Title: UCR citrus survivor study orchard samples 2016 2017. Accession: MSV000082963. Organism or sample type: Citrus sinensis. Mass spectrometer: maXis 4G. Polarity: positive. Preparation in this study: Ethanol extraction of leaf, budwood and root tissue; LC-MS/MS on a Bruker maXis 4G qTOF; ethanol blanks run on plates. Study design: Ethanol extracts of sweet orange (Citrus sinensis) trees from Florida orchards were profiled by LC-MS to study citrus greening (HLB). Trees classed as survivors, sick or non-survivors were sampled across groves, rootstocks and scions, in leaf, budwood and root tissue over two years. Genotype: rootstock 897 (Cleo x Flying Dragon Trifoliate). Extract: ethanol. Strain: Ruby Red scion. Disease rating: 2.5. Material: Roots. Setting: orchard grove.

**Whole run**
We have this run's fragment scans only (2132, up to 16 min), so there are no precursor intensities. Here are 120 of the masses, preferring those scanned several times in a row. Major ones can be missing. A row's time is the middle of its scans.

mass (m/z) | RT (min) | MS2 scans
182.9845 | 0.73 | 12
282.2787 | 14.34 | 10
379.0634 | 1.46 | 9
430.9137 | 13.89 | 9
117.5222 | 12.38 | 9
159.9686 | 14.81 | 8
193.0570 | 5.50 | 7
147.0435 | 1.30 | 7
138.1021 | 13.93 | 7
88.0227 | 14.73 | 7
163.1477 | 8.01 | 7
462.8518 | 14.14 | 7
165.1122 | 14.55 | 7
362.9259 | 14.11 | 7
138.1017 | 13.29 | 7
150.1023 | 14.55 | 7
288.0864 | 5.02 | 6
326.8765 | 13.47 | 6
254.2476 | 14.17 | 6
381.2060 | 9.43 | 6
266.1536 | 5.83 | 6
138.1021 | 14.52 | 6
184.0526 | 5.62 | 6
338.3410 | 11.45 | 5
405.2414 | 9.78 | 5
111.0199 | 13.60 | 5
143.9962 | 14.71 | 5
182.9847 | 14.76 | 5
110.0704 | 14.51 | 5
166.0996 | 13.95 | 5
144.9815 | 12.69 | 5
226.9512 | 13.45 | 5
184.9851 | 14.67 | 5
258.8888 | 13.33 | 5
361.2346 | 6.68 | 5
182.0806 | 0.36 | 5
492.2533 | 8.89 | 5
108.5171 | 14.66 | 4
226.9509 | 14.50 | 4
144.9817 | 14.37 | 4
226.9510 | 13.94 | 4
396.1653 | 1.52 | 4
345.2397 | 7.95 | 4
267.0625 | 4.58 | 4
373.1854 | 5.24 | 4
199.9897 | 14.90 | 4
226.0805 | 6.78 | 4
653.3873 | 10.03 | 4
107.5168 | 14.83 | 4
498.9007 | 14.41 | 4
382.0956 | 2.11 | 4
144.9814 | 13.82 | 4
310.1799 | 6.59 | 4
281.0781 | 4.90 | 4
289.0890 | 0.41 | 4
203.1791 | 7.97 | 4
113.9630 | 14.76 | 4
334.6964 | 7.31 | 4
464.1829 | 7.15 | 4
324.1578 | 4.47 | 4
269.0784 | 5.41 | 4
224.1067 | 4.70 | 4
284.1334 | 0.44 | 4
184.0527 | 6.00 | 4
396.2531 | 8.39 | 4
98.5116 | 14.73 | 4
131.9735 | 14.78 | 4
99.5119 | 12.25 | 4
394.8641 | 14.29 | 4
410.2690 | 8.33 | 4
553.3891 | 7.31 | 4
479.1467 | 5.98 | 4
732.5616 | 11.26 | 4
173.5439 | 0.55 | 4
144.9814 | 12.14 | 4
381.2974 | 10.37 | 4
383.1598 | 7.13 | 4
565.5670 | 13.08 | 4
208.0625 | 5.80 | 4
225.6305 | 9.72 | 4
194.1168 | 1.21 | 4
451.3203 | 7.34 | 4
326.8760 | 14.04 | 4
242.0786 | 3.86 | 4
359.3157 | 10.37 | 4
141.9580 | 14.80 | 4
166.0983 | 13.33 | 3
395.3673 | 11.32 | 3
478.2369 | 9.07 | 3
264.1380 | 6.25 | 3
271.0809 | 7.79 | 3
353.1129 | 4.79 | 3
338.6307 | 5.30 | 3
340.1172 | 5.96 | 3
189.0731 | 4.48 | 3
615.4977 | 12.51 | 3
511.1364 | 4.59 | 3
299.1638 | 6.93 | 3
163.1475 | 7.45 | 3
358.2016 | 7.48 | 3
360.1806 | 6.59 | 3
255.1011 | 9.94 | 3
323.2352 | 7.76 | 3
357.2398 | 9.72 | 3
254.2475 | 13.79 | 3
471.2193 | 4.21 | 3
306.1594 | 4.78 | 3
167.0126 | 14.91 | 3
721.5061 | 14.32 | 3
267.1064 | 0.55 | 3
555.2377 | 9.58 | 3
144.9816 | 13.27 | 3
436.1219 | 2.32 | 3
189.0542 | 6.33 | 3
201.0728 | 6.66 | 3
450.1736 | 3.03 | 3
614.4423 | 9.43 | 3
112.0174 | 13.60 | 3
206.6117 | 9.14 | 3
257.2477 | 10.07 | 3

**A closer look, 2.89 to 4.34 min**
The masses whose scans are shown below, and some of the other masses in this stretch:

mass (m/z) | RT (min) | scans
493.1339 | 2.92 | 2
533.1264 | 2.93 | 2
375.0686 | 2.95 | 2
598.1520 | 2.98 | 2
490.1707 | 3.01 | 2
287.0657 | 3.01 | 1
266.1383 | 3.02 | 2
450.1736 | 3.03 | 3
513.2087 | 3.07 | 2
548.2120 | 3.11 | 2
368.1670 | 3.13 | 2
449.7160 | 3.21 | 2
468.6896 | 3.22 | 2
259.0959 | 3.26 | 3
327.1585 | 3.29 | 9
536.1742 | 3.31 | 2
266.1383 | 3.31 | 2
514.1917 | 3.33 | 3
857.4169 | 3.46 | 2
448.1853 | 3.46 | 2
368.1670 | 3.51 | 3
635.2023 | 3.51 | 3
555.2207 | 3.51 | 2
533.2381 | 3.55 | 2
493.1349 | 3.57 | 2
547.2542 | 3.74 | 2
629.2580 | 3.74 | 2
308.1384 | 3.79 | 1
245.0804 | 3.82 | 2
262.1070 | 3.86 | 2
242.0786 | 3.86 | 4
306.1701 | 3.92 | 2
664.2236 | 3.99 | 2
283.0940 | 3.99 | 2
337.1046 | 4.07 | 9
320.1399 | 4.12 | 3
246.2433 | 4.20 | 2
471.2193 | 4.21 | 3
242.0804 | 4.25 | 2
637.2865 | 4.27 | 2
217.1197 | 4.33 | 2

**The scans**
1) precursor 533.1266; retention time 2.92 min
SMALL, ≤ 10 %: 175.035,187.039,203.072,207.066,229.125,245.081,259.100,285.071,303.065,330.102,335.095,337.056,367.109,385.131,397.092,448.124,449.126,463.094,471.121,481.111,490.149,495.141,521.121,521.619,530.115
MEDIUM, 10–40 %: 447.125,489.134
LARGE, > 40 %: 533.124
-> Tentative composition C23H26NaO13+.
Ranked candidates for C23H26O13 [M+Na]+:
  CC1(C)Oc2ccc3ccc(=O)oc3c2C(O)C1OC1OC(COC(=O)CC(=O)O)C(O)C(O)C1O (in silico) 8%
  CC1(C)Oc2ccc3ccc(=O)oc3c2C(OC2OC(COC(=O)CC(=O)O)C(O)C(O)C2O)C1O (in silico) 3%
  other 89%
Assigned peaks:
  175.035: C8H8NaO3+
  187.039: C11H7O3+
  245.081: C14H13O4+
  259.100: C8H19O9+
  285.071: C14H14NaO5+
  303.065: C10H16NaO9+
  337.056: C15H13O9+ (C8H13NaO4 lost)
  447.125: C20H24NaO10+ (C3H2O3 lost)
  471.121: C22H24NaO10+ (CH2O3 lost)
  489.134: C22H26NaO11+ (CO2 lost)
  533.124: C23H26NaO13+ precursor

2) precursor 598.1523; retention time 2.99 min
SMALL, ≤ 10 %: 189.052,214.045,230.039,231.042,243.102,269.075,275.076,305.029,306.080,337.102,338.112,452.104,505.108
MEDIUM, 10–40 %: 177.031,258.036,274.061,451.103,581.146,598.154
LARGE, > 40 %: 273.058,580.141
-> Precursor loses H2O to 580.141. Candidate ion formulas, none certain: C27H29NNaO13+ 0.40; C22H33NO16P+ 0.28; C29H28NO13+ 0.26.

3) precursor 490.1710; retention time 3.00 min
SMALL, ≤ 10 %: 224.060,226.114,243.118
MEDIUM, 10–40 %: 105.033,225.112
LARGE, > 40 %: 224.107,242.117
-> Tentative composition C24H28NO10+.
Assigned peaks:
  105.033: C7H5O+
  224.107: C15H14NO+
  242.117: C15H16NO2+

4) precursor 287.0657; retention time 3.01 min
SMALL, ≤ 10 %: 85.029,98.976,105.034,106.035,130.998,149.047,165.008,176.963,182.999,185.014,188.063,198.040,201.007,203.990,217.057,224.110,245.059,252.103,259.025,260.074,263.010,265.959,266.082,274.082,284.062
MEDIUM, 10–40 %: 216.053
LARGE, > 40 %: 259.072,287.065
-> Tentative composition C14H16KO4+. This ion alone may not settle the call.
Assigned peaks:
  165.008: C10H6K+ (C4H10O4 lost)
  259.072: C13H16KO3+ (CO lost)
  287.065: C14H16KO4+ precursor

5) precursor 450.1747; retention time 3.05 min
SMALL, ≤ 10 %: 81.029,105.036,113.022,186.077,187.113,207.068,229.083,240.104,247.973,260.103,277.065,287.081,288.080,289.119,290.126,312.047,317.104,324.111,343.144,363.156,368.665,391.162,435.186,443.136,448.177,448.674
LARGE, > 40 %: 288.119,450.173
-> Ion C20H29NNaO9+, likely [M+Na]+ of C20H29NO9; structure open. This scan alone may not settle the call.
Assigned peaks:
  113.022: C5H5O3+
  186.077: C8H12NO4+
  277.065: C12H14NaO6+ (C8H15NO3 lost)
  288.119: C14H19NNaO4+ (C6H10O5 lost)
  450.173: C20H29NNaO9+ precursor

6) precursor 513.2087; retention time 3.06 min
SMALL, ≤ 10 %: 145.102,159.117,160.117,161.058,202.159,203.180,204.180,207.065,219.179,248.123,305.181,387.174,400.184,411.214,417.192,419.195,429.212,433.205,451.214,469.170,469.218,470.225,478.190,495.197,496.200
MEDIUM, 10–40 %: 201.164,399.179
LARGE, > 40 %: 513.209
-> Tentative composition C26H34NaO9+.
Assigned peaks:
  145.102: C11H13+
  159.117: C12H15+
  161.058: C10H9O2+
  201.164: C15H21+
  203.180: C15H23+
  207.065: C11H11O4+
  387.174: C20H28NaO6+ (C6H6O3 lost)
  417.192: C23H29O7+ (C3H5NaO2 lost)
  469.218: C25H34NaO7+ (CO2 lost)
  495.197: C26H32NaO8+ (H2O lost)
  513.209: C26H34NaO9+ precursor

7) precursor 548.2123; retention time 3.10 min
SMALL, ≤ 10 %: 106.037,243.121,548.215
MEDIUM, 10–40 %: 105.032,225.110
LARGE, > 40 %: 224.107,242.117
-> Tentative composition C27H34NO11+. This scan alone may not settle the call.
Ranked candidates for C27H33NO11 [M+H]+:
  C=Cc1ccc(C=Nc2ccc(OC3OC(CO)C(OC4OC(CO)C(O)C(O)C4O)C(O)C3O)cc2)cc1 12%
  other 88%
Assigned peaks:
  105.032: C7H5O+
  224.107: C15H14NO+
  242.117: C15H16NO2+
  548.215: C27H34NO11+ precursor

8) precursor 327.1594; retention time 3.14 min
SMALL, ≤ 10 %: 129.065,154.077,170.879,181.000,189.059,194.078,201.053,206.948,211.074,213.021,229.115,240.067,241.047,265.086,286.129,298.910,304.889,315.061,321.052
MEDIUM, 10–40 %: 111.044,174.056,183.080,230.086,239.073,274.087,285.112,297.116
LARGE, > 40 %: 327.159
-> Tentative composition C20H23O4+.

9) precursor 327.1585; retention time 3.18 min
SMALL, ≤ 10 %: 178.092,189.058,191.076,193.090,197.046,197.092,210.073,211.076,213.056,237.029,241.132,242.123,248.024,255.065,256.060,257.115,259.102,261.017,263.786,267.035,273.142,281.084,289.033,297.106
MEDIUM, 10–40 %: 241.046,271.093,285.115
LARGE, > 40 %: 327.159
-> Tentative composition C20H23O4+.

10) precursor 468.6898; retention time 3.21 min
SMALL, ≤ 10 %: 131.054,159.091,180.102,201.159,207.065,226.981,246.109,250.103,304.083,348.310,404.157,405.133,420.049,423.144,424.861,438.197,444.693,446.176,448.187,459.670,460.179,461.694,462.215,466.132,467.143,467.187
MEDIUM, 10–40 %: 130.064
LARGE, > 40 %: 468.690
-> No confident match or formula.

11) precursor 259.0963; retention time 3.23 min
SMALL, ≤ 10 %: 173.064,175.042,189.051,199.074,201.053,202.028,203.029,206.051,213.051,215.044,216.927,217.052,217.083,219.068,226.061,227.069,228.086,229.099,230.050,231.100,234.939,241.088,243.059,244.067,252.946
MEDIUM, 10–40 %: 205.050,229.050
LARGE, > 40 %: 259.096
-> Composition C15H15O4+; not identified further.

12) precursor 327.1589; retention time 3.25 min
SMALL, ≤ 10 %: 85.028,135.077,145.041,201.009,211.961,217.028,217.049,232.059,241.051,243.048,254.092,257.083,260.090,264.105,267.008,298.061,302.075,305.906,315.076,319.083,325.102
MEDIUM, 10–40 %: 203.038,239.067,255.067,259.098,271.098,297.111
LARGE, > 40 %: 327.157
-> Tentative composition C20H23O4+.

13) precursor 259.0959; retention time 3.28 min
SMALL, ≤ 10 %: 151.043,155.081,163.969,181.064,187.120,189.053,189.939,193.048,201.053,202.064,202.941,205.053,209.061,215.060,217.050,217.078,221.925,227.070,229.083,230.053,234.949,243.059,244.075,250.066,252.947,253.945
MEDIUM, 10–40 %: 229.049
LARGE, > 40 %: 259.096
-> Composition C15H15O4+; not identified further.

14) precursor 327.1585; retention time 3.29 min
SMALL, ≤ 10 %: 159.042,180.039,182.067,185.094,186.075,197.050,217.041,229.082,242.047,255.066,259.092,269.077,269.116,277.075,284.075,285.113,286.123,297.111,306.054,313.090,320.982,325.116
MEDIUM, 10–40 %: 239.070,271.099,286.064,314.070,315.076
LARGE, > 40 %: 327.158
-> Tentative composition C20H23O4+.

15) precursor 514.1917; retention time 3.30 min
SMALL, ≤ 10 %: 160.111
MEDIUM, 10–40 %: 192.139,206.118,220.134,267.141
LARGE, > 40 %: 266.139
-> Tentative composition C23H32NO12+. This ion alone may not settle the call.
Assigned peaks:
  160.111: C11H14N+
  192.139: C12H18NO+
  206.118: C12H16NO2+
  220.134: C13H18NO2+
  266.139: C14H20NO4+

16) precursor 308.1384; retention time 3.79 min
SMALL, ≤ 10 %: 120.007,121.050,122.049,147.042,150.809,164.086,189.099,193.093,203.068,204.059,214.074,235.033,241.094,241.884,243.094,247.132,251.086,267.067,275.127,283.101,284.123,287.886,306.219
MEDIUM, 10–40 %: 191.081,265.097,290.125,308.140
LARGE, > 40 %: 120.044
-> Ion C18H18N3O2+, likely [M+H]+ of C18H17N3O2; structure open. This scan alone may not settle the call.
Assigned peaks:
  120.044: C7H6NO+ (C11H12N2O lost)
  147.042: C9H7O2+ (C9H11N3 lost)
  191.081: C10H11N2O2+ (C8H7N lost)
  265.097: C16H13N2O2+ (C2H5N lost)
  290.125: C18H16N3O+ (H2O lost)
  308.140: C18H18N3O2+ precursor

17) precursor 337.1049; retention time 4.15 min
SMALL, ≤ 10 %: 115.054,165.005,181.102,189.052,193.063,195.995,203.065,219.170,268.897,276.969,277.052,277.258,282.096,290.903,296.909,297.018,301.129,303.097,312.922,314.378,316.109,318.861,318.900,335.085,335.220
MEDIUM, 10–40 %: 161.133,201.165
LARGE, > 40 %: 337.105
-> By mass alone: 115.054 C9H7+.

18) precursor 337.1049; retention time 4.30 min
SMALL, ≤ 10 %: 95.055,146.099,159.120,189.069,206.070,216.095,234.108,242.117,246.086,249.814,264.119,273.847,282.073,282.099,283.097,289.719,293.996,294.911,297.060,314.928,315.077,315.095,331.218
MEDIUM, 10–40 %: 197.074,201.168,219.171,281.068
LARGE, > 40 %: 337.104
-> Composition C18H18NaO5+; not identified further. This ion alone may not settle the call.

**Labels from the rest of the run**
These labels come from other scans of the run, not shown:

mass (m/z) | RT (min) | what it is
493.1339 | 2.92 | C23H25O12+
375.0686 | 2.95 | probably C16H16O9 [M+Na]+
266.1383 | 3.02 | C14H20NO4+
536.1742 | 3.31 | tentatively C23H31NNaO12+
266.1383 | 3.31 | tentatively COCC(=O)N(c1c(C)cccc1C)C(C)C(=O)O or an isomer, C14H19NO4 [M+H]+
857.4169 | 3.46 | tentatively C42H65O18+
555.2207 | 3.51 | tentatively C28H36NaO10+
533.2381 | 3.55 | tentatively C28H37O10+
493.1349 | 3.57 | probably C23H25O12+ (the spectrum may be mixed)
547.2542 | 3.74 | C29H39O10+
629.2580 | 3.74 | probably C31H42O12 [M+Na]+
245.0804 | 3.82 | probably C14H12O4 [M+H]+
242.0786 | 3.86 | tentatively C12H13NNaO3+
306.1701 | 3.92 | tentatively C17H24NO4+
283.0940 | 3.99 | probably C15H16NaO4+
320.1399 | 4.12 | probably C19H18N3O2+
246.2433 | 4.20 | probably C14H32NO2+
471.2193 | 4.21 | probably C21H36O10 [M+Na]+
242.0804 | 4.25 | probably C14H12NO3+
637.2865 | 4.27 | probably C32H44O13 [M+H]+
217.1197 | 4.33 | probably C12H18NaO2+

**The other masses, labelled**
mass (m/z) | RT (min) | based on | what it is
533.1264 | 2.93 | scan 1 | tentatively C23H26NaO13+
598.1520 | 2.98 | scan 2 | unknown
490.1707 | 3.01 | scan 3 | tentatively C24H28NO10+
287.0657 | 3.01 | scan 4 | tentatively C14H16KO4+
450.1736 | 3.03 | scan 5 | probably C20H29NO9 [M+Na]+
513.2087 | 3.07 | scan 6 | tentatively C26H34NaO9+
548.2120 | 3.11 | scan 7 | tentatively C27H34NO11+
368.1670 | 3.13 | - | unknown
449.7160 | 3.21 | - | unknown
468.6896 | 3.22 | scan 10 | unknown
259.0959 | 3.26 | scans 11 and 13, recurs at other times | probably C15H15O4+ (perhaps background, or a peak's tail)
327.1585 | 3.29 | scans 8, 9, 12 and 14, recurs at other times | tentatively C20H23O4+ (perhaps background, or a peak's tail)
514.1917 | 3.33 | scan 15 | tentatively C23H32NO12+
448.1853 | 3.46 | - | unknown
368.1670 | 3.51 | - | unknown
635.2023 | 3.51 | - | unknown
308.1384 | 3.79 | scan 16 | probably C18H17N3O2 [M+H]+
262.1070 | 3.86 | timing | probably [M+NH4]+ of the molecule that gives 245.0804 (C14H12O4)
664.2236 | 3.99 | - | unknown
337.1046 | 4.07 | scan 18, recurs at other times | probably C18H18NaO5+ (perhaps background, or a peak's tail)

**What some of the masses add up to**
- At 3.82 min, 2 masses probably come from one molecule, C14H12O4: 245.0804 [M+H]+ and 262.1070 [M+NH4]+.